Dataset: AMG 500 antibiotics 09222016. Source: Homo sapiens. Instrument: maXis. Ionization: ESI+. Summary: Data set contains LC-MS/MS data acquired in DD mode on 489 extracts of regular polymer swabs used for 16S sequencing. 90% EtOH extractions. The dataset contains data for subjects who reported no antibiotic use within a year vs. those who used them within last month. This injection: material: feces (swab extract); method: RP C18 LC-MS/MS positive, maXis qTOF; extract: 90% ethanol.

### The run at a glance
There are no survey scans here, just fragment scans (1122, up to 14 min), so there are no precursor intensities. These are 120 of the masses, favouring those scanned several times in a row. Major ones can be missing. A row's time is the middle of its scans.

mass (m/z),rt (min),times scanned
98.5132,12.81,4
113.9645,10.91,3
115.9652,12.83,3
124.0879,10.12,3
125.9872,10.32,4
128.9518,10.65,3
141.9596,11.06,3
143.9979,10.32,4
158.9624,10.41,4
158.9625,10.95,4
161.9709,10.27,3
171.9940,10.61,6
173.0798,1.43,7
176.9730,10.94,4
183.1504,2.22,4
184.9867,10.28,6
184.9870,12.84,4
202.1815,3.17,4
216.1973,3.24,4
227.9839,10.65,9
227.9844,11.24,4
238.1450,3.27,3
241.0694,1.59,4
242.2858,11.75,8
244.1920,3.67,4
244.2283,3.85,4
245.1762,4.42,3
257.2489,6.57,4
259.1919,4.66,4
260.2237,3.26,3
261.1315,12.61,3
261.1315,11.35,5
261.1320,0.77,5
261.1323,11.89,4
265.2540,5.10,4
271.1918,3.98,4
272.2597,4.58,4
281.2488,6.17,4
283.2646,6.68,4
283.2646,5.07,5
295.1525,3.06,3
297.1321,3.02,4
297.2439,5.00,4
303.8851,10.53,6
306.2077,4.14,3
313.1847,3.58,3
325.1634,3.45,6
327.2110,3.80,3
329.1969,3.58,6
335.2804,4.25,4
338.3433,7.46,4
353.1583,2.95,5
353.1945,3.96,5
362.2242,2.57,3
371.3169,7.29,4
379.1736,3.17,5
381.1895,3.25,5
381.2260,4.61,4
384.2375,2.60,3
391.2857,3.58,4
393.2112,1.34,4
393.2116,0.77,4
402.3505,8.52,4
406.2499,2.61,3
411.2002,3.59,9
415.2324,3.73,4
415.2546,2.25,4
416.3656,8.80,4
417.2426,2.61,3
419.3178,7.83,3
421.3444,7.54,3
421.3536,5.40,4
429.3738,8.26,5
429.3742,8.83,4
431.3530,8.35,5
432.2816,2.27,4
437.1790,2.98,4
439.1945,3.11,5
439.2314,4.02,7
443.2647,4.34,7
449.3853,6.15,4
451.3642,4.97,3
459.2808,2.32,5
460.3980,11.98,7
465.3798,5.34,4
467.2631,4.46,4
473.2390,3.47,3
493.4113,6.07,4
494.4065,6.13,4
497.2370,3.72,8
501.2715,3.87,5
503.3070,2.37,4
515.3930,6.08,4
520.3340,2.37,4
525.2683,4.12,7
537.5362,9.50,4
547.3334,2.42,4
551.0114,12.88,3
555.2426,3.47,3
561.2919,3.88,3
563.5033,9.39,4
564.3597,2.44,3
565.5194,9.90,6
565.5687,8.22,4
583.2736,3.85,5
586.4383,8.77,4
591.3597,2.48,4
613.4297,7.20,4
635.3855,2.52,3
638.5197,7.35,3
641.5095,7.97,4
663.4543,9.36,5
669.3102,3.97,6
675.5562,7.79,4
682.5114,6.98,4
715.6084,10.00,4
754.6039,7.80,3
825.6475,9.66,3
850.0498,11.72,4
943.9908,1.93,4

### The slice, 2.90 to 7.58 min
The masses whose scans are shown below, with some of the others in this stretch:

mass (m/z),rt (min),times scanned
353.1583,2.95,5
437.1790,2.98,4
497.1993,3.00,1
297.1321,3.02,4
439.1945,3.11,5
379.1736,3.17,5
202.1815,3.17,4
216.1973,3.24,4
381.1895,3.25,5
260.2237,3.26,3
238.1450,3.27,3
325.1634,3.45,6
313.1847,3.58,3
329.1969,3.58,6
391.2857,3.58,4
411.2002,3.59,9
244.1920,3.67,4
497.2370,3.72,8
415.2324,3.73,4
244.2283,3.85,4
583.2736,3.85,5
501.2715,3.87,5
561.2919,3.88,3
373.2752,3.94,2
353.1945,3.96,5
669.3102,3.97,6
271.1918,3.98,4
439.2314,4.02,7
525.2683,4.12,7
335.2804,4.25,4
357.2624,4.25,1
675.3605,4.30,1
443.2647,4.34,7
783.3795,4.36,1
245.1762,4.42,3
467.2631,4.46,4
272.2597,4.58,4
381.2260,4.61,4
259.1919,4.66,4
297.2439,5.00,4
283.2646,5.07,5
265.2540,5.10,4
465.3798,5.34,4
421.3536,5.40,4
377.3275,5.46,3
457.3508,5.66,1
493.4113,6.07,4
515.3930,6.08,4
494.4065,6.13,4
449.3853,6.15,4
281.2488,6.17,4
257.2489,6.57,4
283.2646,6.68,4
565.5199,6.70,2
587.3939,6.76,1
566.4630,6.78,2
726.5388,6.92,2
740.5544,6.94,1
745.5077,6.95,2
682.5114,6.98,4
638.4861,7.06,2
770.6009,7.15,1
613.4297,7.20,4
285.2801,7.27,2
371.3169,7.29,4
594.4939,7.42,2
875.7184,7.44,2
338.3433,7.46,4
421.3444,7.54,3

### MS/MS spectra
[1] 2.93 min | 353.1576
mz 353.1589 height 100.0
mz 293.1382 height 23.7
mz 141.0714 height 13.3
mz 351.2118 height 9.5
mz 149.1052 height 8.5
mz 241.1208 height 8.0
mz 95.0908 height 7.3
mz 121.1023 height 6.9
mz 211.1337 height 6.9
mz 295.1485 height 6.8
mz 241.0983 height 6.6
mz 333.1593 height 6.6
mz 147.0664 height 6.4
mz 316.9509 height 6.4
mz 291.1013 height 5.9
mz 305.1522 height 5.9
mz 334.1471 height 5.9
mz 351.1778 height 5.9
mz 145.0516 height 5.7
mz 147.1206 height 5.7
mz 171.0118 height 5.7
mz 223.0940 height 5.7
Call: Tentative composition C16H26NaO7+.

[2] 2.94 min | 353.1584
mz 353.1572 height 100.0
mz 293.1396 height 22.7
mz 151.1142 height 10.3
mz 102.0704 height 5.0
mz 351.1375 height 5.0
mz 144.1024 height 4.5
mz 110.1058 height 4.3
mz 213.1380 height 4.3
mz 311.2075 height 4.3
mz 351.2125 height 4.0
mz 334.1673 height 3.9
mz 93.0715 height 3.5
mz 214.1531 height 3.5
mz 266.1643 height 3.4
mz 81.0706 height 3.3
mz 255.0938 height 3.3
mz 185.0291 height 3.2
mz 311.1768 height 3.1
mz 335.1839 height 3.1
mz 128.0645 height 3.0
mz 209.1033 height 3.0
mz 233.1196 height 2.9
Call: Tentative composition C16H26NaO7+. This scan alone may not settle the call.

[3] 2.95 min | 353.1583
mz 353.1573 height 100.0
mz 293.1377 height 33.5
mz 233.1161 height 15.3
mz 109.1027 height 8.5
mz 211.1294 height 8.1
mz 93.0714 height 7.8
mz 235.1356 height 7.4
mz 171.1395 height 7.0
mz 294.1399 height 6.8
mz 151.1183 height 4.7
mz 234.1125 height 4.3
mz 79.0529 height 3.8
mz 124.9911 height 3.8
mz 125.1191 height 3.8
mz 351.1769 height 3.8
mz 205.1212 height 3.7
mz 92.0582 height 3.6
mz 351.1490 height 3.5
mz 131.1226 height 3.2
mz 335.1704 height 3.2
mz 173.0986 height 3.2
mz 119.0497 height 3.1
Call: Tentative composition C16H26NaO7+. This scan alone may not settle the call.
Fragment ions:
93.0714 C7H9+
109.1027 C8H13+
119.0497 C8H7O+
171.1395 C10H19O2+ (loss of C6H7NaO5)
205.1212 C11H18NaO2+ (loss of C5H8O5)
233.1161 C12H18NaO3+ (loss of C4H8O4)
235.1356 C14H19O3+
293.1377 C14H22NaO5+ (loss of C2H4O2)
353.1573 C16H26NaO7+ (precursor)

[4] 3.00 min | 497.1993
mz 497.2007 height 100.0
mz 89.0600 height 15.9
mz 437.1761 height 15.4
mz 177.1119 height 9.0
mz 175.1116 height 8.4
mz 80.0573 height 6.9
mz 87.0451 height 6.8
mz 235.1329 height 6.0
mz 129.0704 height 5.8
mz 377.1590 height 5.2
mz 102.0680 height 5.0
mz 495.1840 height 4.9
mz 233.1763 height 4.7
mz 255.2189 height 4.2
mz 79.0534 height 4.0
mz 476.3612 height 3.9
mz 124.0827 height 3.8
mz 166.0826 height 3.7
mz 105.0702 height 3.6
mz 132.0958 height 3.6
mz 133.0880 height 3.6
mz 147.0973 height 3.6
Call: Small ions: 129.0704 C10H9+, 105.0702 C8H9+, 89.0600 C4H9O2+, 87.0451 C4H7O2+. Commonly read as 89.0600 (polyethylene glycol unit), though other structures fit. No formula scored well. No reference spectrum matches.

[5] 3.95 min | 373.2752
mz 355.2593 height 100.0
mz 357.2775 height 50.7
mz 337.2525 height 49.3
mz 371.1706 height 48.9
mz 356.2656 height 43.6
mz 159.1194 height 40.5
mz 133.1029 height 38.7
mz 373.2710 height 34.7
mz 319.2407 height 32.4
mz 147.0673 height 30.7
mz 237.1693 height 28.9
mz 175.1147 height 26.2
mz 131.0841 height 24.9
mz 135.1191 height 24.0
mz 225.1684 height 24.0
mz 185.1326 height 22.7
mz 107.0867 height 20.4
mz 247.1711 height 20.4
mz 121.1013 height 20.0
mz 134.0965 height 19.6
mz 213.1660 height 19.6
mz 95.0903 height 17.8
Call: Composition C24H37O3+; not identified further. This scan alone may not settle the call.

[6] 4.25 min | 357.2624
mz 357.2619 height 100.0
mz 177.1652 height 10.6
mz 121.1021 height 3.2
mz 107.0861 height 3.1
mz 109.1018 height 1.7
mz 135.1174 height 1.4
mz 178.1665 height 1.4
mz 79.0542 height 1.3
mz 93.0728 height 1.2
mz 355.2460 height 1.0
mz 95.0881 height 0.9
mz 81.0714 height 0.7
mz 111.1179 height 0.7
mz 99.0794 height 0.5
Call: Likely formula C18H38O5 ([M+Na]+, ion C18H38NaO5+). Another ion of the same compound would help confirm this.
Fragment ions:
79.0542 C6H7+
81.0714 C6H9+
107.0861 C8H11+
109.1018 C8H13+
111.1179 C8H15+
121.1021 C9H13+
135.1174 C10H15+
177.1652 C13H21+
357.2619 C18H38NaO5+ (precursor)

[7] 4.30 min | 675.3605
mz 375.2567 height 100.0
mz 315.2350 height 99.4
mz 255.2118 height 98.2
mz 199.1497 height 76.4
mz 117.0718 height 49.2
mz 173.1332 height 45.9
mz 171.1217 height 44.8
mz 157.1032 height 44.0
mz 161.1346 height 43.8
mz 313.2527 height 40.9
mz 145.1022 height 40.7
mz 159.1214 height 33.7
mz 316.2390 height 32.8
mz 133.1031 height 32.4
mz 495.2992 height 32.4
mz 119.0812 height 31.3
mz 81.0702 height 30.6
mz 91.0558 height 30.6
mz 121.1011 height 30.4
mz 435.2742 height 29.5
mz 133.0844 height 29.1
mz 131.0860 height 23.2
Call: Losses from the precursor: C6H12O6 to 495.2992. Small ions: 173.1332 C13H17+, 161.1346 C12H17+, 157.1032 C12H13+, 145.1022 C11H13+, 133.1031 C10H13+, 131.0860 C10H11+, 91.0558 C7H7+, 81.0702 C6H9+. Commonly read as 91.0558 (benzyl or tropylium), though other structures fit. No formula scored well. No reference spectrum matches.

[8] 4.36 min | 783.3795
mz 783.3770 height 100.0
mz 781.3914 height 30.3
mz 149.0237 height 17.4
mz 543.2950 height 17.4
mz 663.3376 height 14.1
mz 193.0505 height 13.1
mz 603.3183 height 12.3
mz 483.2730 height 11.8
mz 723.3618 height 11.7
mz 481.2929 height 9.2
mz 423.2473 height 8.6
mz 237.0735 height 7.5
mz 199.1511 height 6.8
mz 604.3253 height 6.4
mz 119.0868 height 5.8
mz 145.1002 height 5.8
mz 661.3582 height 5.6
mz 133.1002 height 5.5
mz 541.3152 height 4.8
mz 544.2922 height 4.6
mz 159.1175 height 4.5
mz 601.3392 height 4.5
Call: Losses from the precursor: C2H4O2 to 723.3618, C6H12O6 to 603.3183. Small ions: 159.1175 C12H15+, 119.0868 C9H11+. No formula scored well. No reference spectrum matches.

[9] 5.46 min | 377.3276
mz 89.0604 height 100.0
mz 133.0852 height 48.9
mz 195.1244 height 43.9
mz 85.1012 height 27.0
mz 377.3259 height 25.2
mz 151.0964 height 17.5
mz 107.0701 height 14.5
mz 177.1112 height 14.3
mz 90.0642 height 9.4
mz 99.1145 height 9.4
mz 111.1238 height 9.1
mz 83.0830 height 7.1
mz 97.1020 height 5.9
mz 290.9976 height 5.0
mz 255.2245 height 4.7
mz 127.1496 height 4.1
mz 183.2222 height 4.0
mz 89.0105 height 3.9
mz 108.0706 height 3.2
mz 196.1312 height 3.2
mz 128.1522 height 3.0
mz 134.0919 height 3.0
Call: Likely formula C21H44O5 ([M+H]+, ion C21H45O5+). This scan alone may not settle the call.
Chance of each structure for C21H44O5 [M+H]+:
2-[2-[2-(2-tridecoxyethoxy)ethoxy]ethoxy]ethanol, CCCCCCCCCCCCCOCCOCCOCCOCCO 41%
not listed 59%
Fragment ions:
85.1012 C6H13+
97.1020 C7H13+
107.0701 C4H11O3+
127.1496 C9H19+
195.1244 C8H19O5+ (loss of C13H26)
377.3259 C21H45O5+ (precursor)

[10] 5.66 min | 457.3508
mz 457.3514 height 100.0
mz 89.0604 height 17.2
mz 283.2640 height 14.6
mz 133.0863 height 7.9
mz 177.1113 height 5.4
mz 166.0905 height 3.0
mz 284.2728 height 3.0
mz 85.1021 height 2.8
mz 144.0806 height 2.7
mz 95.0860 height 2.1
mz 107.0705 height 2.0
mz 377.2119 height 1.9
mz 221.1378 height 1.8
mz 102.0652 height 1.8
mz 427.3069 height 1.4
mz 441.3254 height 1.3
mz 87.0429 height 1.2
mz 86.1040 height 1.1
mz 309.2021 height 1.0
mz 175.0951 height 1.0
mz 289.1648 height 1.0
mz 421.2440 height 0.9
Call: [M+Na]+ of C24H50O6; a weak lead is CCCCCCCCCCCCCCOCCOCCOCCOCCOCCO or something close to it.
Fragment ions:
85.1021 C6H13+
95.0860 C7H11+
107.0705 C4H11O3+
283.2640 C18H35O2+
289.1648 C12H26NaO6+ (loss of C12H24)
427.3069 C22H44NaO6+ (loss of C2H6)
457.3514 C24H50NaO6+ (precursor)

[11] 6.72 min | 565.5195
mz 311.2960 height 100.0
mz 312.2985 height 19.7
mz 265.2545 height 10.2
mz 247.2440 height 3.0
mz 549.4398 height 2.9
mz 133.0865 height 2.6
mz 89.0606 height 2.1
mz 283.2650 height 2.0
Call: Tentative composition C36H69O4+. This scan alone may not settle the call.
Fragment ions:
265.2545 C18H33O+
311.2960 C20H39O2+

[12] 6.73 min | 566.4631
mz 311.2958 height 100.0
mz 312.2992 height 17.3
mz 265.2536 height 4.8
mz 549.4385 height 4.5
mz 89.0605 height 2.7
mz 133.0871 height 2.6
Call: [M+NH4]+ of C30H60O8; probably CCCCCCCCCCCCCCCCCC(=O)OCCOCCOCCOCCOCCOCCO or a near isomer. Likely class: Fatty Acyls.
Fragment ions:
265.2536 C18H33O+
311.2958 C20H39O2+
549.4385 C30H61O8+ (loss of NH3)

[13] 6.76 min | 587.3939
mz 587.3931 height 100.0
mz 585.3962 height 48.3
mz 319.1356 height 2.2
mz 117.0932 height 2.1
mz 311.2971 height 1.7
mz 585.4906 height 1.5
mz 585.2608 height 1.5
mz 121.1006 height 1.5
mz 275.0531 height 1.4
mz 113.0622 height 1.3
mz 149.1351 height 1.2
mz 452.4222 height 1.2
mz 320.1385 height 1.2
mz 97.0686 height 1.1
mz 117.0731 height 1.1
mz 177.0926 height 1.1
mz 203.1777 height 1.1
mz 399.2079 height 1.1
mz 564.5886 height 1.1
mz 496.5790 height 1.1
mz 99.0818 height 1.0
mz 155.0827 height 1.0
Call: Elutes with scan 12, and together they fit one molecule, C30H60O8, as [M+NH4]+ there and [M+K]+ here. So this ion is probably C30H60KO8+.

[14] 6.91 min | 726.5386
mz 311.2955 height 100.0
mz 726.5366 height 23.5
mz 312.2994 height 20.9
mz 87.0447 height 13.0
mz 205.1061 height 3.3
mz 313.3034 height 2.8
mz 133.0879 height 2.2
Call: Likely formula C37H72O12 ([M+NH4]+, ion C37H76NO12+).
Chance of each structure for C37H72O12 [M+NH4]+:
CCCCCCCCCCCCCCCCCC(=O)OCCOCCOCCOCCOCCOCCOCCOCCOCCC(=O)O 45%
CCCCCCCCCCCCCCCCCC(=O)OCCOCCOCCOCCOCCOCCOCCOCCOCC(=O)OC 20%
not listed 35%
Fragment ions:
87.0447 C4H7O2+
311.2955 C20H39O2+
726.5366 C37H76NO12+ (precursor)

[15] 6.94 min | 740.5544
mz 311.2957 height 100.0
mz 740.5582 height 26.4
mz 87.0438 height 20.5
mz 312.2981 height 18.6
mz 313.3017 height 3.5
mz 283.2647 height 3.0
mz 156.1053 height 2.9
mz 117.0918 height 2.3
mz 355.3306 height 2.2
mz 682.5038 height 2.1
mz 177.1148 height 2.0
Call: [M+NH4]+ of C38H74O12; a weak lead is CCCCCCCCCCCCCCCCCC(=O)OCCOCCOCCOCCOCCOCCOCCOCCOCCOC(C)=O or something close to it.
Fragment ions:
87.0438 C4H7O2+
311.2957 C20H39O2+
740.5582 C38H78NO12+ (precursor)

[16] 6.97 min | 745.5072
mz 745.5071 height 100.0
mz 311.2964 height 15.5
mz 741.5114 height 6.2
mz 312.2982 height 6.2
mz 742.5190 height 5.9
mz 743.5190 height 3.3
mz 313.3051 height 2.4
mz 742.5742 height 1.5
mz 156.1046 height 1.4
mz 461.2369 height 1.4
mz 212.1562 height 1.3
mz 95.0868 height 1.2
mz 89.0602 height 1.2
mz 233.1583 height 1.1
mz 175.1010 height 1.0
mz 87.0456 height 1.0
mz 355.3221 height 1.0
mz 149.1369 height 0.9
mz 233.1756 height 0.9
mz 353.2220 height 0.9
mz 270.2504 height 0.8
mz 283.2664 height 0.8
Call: Appears at about the same time as scan 15, and together they fit one molecule, C38H74O12, as [M+NH4]+ there and [M+Na]+ here. [M+Na]+ of C38H74O12; probably CCCCCCCCCCCCCCCCCC(=O)OCCOCCOCCOCCOCCOCCOCCOCCOCCOC(C)=O or a near isomer.

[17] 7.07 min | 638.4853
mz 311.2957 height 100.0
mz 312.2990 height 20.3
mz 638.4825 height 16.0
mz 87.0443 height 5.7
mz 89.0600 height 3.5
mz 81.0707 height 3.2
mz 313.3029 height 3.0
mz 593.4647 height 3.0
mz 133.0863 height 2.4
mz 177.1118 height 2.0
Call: [M+NH4]+ of C33H64O10; a weak lead is CCCCCCCCCCCCCCCCCC(=O)OCCOCCOCCOCCOCCOCCOCCC(=O)O or something close to it.
Fragment ions:
87.0443 C4H7O2+
311.2957 C20H39O2+
638.4825 C33H68NO10+ (precursor)

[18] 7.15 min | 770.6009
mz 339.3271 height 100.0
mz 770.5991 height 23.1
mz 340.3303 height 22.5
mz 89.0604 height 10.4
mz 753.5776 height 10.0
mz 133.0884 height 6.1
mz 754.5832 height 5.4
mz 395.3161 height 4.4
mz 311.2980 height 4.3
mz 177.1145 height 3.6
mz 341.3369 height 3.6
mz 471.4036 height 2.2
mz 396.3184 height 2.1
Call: Likely formula C40H80O12 ([M+NH4]+, ion C40H84NO12+).
Chance of each structure for C40H80O12 [M+NH4]+:
CCCCCCCCCCCCCCCCCCCC(=O)OCCOCCOCCOCCOCCOCCOCCOCCOCCOCCO (in silico) 14%
CCCCCCCCC=CCCCCCCCCOCCOCCOCCOCCOCCOCCOCCOCCOCCOCCOCCO (in silico) 3%
not listed 83%
Fragment ions:
89.0604 C4H9O2+
311.2980 C20H39O2+
339.3271 C22H43O2+
395.3161 C24H43O4+
753.5776 C40H81O12+ (loss of NH3)
770.5991 C40H84NO12+ (precursor)

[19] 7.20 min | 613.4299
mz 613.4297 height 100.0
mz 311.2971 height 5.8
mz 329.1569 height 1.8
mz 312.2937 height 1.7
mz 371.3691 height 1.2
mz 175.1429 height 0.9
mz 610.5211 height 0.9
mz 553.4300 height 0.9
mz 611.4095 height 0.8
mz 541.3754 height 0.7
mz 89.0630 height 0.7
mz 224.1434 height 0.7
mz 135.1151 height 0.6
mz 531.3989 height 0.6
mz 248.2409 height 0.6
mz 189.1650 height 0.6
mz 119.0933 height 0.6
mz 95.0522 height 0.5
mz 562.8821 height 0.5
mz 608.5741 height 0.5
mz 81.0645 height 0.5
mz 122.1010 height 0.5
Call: [M+Na]+ of C32H62O9; a weak lead is CCCCCCCCCCCC(=O)OCCOCCOCCOCCOCCOCCOC(=O)CCCCCCC or something close to it. Another ion of the same compound would help confirm this.
Fragment ions:
189.1650 C14H21+
224.1434 C13H20O3+•
311.2971 C20H39O2+
613.4297 C32H62NaO9+ (precursor)

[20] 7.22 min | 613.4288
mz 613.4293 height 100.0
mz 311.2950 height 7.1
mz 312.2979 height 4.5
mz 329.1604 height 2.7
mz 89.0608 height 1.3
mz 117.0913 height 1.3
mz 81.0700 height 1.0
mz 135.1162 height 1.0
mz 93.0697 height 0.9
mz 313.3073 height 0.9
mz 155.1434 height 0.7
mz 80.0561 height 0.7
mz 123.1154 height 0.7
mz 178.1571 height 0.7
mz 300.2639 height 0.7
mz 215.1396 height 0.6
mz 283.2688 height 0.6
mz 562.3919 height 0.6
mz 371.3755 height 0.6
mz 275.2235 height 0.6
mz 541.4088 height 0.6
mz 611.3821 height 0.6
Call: [M+Na]+ of C32H62O9; a weak lead is CCCCCCCCCCCC(=O)OCCOCCOCCOCCOCCOCCOC(=O)CCCCCCC or something close to it. Another ion of the same compound would help confirm this.
Fragment ions:
81.0700 C6H9+
93.0697 C7H9+
117.0913 C6H13O2+
155.1434 C10H19O+
275.2235 C15H31O4+
311.2950 C20H39O2+
541.4088 C29H58NaO7+ (loss of C3H4O2)
613.4293 C32H62NaO9+ (precursor)

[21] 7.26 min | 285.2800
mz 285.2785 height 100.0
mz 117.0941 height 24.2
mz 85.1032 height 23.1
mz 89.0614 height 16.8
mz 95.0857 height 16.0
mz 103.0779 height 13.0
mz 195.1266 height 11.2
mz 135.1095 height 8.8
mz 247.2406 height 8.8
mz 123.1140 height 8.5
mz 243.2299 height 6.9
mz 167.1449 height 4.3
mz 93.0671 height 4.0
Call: Small ions: 89.0614 C4H9O2+. Commonly read as 89.0614 (polyethylene glycol unit), though other structures fit. No formula scored well. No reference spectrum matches.

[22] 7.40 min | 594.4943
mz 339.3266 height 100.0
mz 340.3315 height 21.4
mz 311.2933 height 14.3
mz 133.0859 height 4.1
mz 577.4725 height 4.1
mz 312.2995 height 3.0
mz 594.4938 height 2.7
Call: Likely formula C32H64O8 ([M+NH4]+, ion C32H68NO8+). Much of the strong signal is not assigned to this ion.

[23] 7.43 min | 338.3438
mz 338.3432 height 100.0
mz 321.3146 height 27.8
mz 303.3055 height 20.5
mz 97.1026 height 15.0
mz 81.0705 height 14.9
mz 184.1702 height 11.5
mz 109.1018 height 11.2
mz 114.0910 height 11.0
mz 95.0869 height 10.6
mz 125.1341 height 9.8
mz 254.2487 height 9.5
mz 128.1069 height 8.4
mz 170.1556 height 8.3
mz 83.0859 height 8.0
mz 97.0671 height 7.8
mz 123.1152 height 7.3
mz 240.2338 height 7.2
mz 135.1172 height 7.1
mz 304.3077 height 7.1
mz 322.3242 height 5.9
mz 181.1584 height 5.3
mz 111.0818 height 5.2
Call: Tentative composition C22H44NO+.
Fragment ions:
81.0705 C6H9+
83.0859 C6H11+
95.0869 C7H11+
97.1026 C7H13+
109.1018 C8H13+
111.0818 C7H11O+
125.1341 C9H17+
128.1069 C7H14NO+
135.1172 C10H15+
170.1556 C10H20NO+ (loss of C12H24)
184.1702 C11H22NO+ (loss of C11H22)
240.2338 C15H30NO+ (loss of C7H14)
254.2487 C16H32NO+ (loss of C6H12)
303.3055 C22H39+ (loss of H2O + NH3)
338.3432 C22H44NO+ (precursor)

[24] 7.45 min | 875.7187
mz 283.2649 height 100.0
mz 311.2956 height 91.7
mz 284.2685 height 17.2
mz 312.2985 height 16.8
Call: [M+H]+ of C50H98O11; a weak lead is CCCCCCCCCCCCCCCCCC(=O)OCCOCCOCCOCCOCCOCCOCCOCCOC(=O)CCCCCCCCCCCCCCC or something close to it.
Chance of each structure for C50H98O11 [M+H]+:
CCCCCCCCCCCCCCCCCC(=O)OCCOCCOCCOCCOCCOCCOCCOCCOC(=O)CCCCCCCCCCCCCCC 40%
not listed 60%
Fragment ions:
283.2649 C18H35O2+
311.2956 C20H39O2+

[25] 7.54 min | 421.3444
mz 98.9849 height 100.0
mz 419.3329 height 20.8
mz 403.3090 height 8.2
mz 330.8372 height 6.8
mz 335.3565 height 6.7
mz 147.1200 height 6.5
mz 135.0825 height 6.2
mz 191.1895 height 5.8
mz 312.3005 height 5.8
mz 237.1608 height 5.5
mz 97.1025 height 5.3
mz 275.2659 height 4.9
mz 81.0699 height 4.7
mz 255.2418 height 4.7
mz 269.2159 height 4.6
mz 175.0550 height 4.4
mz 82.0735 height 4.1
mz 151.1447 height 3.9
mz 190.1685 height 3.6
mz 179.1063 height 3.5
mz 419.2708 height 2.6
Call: Tentative composition C23H50O4P+. Likely class: Organic phosphoric acids and derivatives.
Chance of each structure for C23H49O4P [M+H]+:
tricosyl dihydrogen phosphate, CCCCCCCCCCCCCCCCCCCCCCCOP(=O)(O)O 11%
bis(2-ethylhexyl) 2-methylhexyl phosphate, CCCCC(C)COP(=O)(OCC(CC)CCCC)OCC(CC)CCCC 7%
bis(2-ethylhexyl) heptyl phosphate, CCCCCCCOP(=O)(OCC(CC)CCCC)OCC(CC)CCCC 6%
CCCCCC(CC)COP(=O)(OCC(CC)CC)OCC(CC)CCCC (in silico) 4%
not listed 72%
Fragment ions:
81.0699 C6H9+
97.1025 C7H13+
98.9849 H4O4P+

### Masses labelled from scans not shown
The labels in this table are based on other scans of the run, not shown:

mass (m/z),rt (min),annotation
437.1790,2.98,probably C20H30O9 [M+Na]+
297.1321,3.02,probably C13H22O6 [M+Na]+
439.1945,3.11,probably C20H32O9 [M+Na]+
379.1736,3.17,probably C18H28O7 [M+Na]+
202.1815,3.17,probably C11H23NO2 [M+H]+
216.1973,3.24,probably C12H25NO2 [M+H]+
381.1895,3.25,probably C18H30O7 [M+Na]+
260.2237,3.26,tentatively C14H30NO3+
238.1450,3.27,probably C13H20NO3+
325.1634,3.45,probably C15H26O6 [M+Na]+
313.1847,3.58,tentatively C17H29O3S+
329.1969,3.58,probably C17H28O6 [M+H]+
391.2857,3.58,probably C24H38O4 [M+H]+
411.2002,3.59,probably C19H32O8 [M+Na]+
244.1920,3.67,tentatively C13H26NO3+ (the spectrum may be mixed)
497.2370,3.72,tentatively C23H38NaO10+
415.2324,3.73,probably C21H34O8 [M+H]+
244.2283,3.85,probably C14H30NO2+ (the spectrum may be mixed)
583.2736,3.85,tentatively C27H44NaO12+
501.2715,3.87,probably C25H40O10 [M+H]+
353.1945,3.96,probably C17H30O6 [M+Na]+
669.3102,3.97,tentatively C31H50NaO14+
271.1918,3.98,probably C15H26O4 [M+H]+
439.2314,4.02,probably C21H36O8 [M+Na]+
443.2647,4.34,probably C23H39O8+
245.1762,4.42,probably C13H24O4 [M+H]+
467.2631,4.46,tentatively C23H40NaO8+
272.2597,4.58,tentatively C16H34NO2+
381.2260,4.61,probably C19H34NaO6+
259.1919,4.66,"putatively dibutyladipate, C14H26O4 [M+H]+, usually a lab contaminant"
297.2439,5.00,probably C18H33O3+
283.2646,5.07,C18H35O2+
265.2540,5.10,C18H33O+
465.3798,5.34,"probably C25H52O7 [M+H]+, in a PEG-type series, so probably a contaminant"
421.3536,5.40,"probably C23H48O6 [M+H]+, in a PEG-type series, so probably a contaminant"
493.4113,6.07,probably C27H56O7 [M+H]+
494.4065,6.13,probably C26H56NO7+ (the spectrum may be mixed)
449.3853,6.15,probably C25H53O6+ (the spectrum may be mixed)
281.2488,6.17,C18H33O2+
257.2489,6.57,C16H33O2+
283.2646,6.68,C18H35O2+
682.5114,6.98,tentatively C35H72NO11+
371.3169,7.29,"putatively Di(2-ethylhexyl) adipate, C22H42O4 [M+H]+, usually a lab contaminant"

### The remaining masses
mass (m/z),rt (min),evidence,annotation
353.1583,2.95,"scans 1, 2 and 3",tentatively C16H26NaO7+
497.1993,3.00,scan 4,unassigned
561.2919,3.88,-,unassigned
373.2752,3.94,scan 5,probably C24H37O3+
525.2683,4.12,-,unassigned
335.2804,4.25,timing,probably [M+H]+ of the molecule that gives 357.2624 (C18H38O5)
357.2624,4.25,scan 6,probably C18H38O5 [M+Na]+
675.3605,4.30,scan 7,unassigned
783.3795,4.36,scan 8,unassigned
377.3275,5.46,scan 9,"probably C21H44O5 [M+H]+, in a PEG-type series, so probably a contaminant"
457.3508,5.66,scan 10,"tentatively CCCCCCCCCCCCCCOCCOCCOCCOCCOCCO or an isomer, C24H50O6 [M+Na]+, usually a lab contaminant"
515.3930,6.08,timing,probably [M+Na]+ of the molecule that gives 493.4113 (C27H56O7)
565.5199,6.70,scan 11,tentatively C36H69O4+
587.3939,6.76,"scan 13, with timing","probably [M+K]+ of the molecule that gives 566.4630 (likely CCCCCCCCCCCCCCCCCC(=O)OCCOCCOCCOCCOCCOCCO or an isomer), usually a lab contaminant"
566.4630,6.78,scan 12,"likely CCCCCCCCCCCCCCCCCC(=O)OCCOCCOCCOCCOCCOCCO or an isomer, C30H60O8 [M+NH4]+, usually a lab contaminant"
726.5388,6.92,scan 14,probably C37H72O12 [M+NH4]+
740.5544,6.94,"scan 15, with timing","probably [M+NH4]+ of the molecule that gives 745.5077 (C38H74O12), usually a lab contaminant"
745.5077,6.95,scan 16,"likely CCCCCCCCCCCCCCCCCC(=O)OCCOCCOCCOCCOCCOCCOCCOCCOCCOC(C)=O or an isomer, C38H74O12 [M+Na]+, usually a lab contaminant"
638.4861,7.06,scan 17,"tentatively CCCCCCCCCCCCCCCCCC(=O)OCCOCCOCCOCCOCCOCCOCCC(=O)O or an isomer, C33H64O10 [M+NH4]+, usually a lab contaminant"
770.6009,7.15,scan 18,probably C40H80O12 [M+NH4]+
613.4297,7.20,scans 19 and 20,"tentatively CCCCCCCCCCCC(=O)OCCOCCOCCOCCOCCOCCOC(=O)CCCCCCC or an isomer, C32H62O9 [M+Na]+, usually a lab contaminant"
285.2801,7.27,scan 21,unassigned
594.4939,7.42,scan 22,probably C32H64O8 [M+NH4]+ (the spectrum may be mixed)
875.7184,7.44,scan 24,"tentatively CCCCCCCCCCCCCCCCCC(=O)OCCOCCOCCOCCOCCOCCOCCOCCOC(=O)CCCCCCCCCCCCCCC or an isomer, C50H98O11 [M+H]+, usually a lab contaminant"
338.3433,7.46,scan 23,tentatively C22H44NO+
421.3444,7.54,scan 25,tentatively C23H50O4P+

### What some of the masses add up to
- At 4.25 min, 2 masses probably come from one molecule, C18H38O5: 357.2624 [M+Na]+ and 335.2804 [M+H]+.
- At 6.07 min, 2 masses probably come from one molecule, C27H56O7: 493.4113 [M+H]+ and 515.3930 [M+Na]+.
- At 6.78 min, 2 masses probably come from one molecule, likely CCCCCCCCCCCCCCCCCC(=O)OCCOCCOCCOCCOCCOCCO or an isomer (C30H60O8), usually a lab contaminant: 566.4630 [M+NH4]+ and 587.3939 [M+K]+.
- At 6.95 min, 2 masses probably come from one molecule, likely CCCCCCCCCCCCCCCCCC(=O)OCCOCCOCCOCCOCCOCCOCCOCCOCCOC(C)=O or an isomer (C38H74O12), usually a lab contaminant: 745.5077 [M+Na]+ and 740.5544 [M+NH4]+.